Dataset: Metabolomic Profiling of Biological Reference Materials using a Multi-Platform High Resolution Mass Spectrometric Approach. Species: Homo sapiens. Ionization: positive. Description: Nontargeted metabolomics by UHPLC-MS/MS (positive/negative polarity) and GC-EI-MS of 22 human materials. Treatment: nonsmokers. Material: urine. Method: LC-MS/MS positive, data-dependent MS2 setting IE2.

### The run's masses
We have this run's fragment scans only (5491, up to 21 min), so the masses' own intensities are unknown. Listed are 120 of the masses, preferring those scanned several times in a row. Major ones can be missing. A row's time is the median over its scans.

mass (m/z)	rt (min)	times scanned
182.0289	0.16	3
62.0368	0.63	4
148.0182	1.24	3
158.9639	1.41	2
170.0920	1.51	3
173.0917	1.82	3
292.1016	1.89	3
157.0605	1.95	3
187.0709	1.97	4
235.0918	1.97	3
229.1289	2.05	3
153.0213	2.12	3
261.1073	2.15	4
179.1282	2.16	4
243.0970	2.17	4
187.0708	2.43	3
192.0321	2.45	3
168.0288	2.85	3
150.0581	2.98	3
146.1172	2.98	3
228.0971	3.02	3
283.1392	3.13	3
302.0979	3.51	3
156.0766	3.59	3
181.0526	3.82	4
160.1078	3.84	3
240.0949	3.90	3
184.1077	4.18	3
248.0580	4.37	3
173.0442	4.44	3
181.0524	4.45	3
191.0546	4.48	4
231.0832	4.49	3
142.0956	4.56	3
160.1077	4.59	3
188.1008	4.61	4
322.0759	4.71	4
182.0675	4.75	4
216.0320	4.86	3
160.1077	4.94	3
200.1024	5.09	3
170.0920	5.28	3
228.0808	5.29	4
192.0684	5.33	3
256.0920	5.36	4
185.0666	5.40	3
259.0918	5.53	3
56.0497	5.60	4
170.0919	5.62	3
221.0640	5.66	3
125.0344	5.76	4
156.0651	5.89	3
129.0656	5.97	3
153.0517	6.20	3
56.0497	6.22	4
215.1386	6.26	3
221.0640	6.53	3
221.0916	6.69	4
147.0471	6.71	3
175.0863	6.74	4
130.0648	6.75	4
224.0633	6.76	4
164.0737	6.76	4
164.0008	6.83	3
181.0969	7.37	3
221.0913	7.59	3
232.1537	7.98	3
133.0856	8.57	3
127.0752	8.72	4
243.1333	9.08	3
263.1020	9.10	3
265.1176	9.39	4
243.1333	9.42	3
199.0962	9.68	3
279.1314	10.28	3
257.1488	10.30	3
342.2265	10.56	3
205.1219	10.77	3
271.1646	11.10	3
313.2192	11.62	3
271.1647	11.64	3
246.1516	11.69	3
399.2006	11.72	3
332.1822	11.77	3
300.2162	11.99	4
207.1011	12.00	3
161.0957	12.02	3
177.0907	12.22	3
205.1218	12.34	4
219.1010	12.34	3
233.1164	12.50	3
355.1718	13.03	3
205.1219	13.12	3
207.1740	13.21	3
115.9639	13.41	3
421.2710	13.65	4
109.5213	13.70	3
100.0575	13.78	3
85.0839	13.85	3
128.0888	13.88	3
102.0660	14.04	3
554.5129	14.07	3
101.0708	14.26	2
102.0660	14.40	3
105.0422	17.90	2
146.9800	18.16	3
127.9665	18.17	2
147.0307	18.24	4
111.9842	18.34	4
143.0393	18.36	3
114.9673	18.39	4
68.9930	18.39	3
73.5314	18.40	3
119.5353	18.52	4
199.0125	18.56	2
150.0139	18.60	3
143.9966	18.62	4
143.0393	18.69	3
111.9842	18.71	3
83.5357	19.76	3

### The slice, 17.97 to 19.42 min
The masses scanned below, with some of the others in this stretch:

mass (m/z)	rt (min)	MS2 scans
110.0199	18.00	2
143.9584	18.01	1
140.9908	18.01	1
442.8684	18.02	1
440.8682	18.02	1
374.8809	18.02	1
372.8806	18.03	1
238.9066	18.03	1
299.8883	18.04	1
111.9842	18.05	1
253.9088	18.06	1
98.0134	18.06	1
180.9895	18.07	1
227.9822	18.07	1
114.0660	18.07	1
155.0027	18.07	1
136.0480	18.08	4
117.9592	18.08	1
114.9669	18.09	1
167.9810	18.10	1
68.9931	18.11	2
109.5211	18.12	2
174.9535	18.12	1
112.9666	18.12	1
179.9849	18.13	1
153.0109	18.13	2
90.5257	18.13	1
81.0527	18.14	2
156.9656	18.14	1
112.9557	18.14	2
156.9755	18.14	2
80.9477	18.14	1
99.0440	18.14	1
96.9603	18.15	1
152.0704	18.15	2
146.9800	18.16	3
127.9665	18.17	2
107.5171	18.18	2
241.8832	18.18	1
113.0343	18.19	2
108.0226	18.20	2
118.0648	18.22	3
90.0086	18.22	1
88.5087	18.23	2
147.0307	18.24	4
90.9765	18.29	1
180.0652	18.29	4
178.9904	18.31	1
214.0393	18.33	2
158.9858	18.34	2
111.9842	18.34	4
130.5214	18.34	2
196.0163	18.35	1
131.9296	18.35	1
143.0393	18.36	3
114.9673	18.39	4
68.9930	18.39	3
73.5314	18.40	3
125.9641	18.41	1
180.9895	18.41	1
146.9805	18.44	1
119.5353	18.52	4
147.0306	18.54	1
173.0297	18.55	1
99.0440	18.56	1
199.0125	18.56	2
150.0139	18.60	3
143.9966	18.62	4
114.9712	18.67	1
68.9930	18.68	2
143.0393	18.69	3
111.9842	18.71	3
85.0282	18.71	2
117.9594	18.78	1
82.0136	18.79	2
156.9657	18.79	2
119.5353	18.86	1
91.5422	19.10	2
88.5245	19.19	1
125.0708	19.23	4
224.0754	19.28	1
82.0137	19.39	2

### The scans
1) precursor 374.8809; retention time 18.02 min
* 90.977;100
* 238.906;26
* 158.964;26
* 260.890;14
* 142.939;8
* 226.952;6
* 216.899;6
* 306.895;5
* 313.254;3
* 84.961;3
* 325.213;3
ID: Likely inorganic or metal-containing ion.

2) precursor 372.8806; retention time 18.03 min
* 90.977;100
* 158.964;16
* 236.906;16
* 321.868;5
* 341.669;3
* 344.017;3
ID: Likely inorganic or metal-containing ion.

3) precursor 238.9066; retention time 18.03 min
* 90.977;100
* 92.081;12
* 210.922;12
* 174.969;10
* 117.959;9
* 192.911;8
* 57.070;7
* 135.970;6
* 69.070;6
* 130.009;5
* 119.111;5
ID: Likely inorganic or metal-containing ion.

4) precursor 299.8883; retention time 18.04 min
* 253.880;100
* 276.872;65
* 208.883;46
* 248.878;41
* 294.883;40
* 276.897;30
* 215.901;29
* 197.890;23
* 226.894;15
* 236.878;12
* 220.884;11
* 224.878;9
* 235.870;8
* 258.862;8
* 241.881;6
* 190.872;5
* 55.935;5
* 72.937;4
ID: Likely inorganic or metal-containing ion.

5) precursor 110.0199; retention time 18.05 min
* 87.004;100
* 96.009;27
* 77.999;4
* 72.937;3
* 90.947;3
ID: Likely inorganic or metal-containing ion.

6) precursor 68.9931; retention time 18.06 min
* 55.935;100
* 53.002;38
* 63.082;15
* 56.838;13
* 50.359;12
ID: Likely inorganic or metal-containing ion. This scan alone may not settle the call.

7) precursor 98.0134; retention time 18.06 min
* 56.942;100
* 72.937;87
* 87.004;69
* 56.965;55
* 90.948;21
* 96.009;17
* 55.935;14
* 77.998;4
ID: Likely inorganic or metal-containing ion.

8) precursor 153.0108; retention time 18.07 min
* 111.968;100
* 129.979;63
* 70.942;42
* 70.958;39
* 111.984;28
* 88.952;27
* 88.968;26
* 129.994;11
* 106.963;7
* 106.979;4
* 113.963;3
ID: Likely inorganic or metal-containing ion.

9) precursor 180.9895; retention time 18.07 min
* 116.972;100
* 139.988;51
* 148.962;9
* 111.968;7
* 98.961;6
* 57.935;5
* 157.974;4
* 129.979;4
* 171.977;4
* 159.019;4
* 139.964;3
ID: Likely inorganic or metal-containing ion.

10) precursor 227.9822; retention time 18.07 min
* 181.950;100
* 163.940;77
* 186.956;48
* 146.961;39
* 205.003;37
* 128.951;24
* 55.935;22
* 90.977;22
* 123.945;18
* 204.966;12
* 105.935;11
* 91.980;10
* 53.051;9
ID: Likely inorganic or metal-containing ion.

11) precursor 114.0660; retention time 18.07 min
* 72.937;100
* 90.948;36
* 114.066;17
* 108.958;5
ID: Composition C4H8N3O+; not identified further. This scan alone may not settle the call. Much of the strong signal is not assigned to this ion.

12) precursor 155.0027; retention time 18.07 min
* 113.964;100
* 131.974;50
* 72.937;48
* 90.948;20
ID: Likely inorganic or metal-containing ion.

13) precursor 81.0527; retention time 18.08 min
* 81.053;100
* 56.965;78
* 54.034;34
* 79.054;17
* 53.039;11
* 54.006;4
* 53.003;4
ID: No confident match or formula.

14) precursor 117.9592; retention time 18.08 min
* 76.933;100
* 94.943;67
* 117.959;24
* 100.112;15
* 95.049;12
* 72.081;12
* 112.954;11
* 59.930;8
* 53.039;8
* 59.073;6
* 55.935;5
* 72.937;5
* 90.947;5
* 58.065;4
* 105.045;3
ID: Likely inorganic or metal-containing ion.

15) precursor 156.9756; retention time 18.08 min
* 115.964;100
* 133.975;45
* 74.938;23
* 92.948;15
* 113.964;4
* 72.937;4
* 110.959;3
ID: Likely inorganic or metal-containing ion.

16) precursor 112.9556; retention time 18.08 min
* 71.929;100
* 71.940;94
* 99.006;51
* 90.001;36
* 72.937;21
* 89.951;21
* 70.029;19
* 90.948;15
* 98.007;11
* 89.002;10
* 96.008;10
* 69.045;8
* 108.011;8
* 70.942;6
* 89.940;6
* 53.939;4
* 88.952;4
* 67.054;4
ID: Likely inorganic or metal-containing ion.

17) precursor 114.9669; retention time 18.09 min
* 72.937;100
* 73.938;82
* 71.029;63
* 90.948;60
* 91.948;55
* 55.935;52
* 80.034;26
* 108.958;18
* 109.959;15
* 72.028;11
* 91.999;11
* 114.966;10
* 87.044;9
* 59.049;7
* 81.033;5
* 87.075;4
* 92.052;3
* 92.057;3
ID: Likely inorganic or metal-containing ion.

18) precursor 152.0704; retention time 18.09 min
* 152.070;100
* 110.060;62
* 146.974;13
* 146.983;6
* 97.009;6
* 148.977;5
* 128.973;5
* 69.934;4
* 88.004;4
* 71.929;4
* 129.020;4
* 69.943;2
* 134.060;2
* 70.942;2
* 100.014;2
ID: [M+H]+ of C8H9NO2; best candidate, uncertain: Acetaminophen, CC(=O)Nc1ccc(O)cc1. This spectrum alone may not be enough to confirm it.
Peaks: 110.060: C6H8NO+ (C2H2O lost) | 152.070: C8H10NO2+ (precursor)
Structure candidates for C8H9NO2 [M+H]+, most likely first: Acetaminophen, CC(=O)Nc1ccc(O)cc1, p=0.51 | not listed, p=0.49

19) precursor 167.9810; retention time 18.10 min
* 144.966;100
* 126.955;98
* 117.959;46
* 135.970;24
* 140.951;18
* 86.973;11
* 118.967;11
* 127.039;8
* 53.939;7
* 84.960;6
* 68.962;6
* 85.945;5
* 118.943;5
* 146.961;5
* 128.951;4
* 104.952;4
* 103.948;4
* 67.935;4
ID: Likely inorganic or metal-containing ion.

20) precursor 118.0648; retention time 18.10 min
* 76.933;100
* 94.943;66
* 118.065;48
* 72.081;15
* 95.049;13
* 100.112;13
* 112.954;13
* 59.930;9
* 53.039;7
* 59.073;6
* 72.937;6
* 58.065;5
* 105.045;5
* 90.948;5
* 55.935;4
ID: Composition C8H8N+; not identified further. Much of the strong signal is not assigned to this ion.

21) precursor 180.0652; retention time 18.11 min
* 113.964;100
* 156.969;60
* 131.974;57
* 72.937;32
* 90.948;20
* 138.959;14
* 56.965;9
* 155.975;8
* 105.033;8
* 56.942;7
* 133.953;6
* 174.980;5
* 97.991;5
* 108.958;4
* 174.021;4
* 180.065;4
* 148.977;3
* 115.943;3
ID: Likely inorganic or metal-containing ion.

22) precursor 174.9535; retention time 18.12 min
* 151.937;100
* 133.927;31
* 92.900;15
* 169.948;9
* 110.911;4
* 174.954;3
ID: Likely inorganic or metal-containing ion.

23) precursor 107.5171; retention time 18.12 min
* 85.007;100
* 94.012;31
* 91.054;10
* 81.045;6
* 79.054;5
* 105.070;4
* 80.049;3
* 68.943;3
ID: Unknown.

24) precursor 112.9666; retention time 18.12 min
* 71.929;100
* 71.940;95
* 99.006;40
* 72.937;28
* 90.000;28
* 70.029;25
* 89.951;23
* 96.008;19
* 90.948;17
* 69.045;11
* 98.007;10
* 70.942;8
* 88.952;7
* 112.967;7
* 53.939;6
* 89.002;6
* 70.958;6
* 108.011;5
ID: Likely inorganic or metal-containing ion.

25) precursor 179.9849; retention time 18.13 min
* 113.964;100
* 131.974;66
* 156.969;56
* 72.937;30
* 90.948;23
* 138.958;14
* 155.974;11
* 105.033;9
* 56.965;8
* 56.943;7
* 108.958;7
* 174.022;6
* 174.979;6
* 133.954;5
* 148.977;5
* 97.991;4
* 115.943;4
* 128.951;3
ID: Likely iron adduct ion: FeC5H6N3O+.

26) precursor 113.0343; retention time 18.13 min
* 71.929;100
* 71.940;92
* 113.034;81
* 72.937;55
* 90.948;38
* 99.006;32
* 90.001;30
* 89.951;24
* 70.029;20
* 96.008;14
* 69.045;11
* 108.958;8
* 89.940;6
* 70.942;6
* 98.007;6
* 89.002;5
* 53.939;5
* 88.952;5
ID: C4H5N2O2+; most likely C4H4N2O2 as [M+H]+. No structure assigned. Much of the strong signal is not assigned to this ion.

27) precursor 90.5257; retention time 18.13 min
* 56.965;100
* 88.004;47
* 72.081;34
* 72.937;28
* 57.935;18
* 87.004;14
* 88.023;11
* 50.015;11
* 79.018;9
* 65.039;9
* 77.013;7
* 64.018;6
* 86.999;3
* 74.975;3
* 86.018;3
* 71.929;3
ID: Not annotated.

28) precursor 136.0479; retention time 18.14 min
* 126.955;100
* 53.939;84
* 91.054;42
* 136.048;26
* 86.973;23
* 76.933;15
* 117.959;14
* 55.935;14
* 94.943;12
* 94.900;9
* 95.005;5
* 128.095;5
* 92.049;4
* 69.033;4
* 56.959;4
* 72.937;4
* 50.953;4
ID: Ion formula probably C4H7N3NaO+. This ion alone may not settle the call.

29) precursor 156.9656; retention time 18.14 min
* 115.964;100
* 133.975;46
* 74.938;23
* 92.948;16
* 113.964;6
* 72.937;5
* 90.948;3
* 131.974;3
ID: Likely inorganic or metal-containing ion.

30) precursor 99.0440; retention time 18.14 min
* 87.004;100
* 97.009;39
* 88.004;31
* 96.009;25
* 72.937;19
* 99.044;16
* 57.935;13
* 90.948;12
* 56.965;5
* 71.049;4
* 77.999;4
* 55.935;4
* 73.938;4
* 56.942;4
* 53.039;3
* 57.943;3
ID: Composition C5H7O2+; not identified further. Possibly formed in the source. Much of the strong signal is not assigned to this ion.

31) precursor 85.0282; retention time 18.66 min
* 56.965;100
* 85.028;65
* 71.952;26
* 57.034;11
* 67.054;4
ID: C4H5O2+; most likely C4H4O2 as [M+H]+. No structure assigned.

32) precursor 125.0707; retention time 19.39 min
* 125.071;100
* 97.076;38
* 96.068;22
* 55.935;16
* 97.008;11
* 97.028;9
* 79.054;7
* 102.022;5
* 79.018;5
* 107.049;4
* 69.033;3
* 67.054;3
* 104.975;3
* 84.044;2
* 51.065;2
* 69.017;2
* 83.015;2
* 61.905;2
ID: Composition C6H9N2O+; not identified further.
Peaks: 67.054: C5H7+ (CH2N2O lost) | 69.033: C4H5O+ (C2H4N2 lost) | 79.018: C5H3O+ (CH6N2 lost) | 84.044: C4H6NO+ (C2H3N lost) | 97.076: C5H9N2+ (CO lost) | 125.071: C6H9N2O+ (precursor)
Structure candidates for C6H8N2O [M+H]+, most likely first: Cn1cnc(CC=O)c1, p=0.07 | 2-(3-methylimidazol-4-yl)acetaldehyde, Cn1cncc1CC=O, p=0.04 | not listed, p=0.89

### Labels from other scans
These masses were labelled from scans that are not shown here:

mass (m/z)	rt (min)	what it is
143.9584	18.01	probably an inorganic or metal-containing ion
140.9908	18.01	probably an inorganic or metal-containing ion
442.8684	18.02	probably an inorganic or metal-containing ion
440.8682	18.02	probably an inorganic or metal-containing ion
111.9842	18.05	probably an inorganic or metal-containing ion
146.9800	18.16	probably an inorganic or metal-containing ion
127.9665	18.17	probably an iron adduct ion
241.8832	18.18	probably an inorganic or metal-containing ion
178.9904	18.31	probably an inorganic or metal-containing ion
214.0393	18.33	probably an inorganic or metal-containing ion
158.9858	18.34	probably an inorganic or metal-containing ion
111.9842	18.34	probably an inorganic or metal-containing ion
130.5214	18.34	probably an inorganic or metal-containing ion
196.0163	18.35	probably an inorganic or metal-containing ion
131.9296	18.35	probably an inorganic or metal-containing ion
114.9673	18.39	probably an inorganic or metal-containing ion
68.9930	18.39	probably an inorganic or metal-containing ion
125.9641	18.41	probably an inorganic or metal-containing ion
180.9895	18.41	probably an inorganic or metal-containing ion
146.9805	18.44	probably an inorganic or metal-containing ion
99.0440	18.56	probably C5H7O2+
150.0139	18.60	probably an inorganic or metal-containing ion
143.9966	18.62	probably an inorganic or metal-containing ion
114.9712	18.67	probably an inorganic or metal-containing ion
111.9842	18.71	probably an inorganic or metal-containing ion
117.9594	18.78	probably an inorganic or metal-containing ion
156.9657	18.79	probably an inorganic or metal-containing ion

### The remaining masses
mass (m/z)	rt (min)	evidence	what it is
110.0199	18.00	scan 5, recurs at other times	probably an inorganic or metal-containing ion (perhaps background, or a peak's tail)
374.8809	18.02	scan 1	probably an inorganic or metal-containing ion
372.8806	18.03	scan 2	probably an inorganic or metal-containing ion
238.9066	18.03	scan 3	probably an inorganic or metal-containing ion
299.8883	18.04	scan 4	probably an inorganic or metal-containing ion
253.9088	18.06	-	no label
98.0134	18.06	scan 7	probably an inorganic or metal-containing ion
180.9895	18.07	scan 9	probably an inorganic or metal-containing ion
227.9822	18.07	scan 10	probably an inorganic or metal-containing ion
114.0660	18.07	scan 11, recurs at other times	probably C4H8N3O+ (the spectrum may be mixed) (perhaps background, or a peak's tail)
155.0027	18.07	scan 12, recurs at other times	probably an inorganic or metal-containing ion (perhaps background, or a peak's tail)
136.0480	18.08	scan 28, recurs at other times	tentatively C4H7N3NaO+ (perhaps background, or a peak's tail)
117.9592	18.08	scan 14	probably an inorganic or metal-containing ion
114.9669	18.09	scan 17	probably an inorganic or metal-containing ion
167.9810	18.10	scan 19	probably an inorganic or metal-containing ion
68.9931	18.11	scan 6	probably an inorganic or metal-containing ion
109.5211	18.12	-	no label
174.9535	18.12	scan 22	probably an inorganic or metal-containing ion
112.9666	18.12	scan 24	probably an inorganic or metal-containing ion
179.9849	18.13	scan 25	probably an iron adduct ion
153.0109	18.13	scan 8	probably an inorganic or metal-containing ion
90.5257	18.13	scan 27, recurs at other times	no label (perhaps background, or a peak's tail)
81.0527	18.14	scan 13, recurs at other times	no label (perhaps background, or a peak's tail)
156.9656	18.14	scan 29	probably an inorganic or metal-containing ion
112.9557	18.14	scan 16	probably an inorganic or metal-containing ion
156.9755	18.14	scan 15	probably an inorganic or metal-containing ion
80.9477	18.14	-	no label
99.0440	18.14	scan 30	probably C5H7O2+ (the spectrum may be mixed)
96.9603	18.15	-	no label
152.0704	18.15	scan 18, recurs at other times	tentatively Acetaminophen, C8H9NO2 [M+H]+ (perhaps background, or a peak's tail)
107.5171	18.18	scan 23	no label
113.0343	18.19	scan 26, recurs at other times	probably C4H4N2O2 [M+H]+ (the spectrum may be mixed) (perhaps background, or a peak's tail)
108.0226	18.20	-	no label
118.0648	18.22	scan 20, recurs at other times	probably C8H8N+ (the spectrum may be mixed) (perhaps background, or a peak's tail)
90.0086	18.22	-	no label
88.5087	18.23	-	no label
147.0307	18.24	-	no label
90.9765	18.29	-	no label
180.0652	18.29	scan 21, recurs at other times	probably an inorganic or metal-containing ion (perhaps background, or a peak's tail)
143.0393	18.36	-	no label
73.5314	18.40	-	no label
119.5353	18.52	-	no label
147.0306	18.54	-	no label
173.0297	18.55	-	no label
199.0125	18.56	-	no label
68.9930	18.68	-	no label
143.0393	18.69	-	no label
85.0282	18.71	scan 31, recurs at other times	probably C4H4O2 [M+H]+ (perhaps background, or a peak's tail)
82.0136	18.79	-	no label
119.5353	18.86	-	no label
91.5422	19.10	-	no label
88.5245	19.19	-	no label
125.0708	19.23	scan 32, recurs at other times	C6H9N2O+ (perhaps background, or a peak's tail)
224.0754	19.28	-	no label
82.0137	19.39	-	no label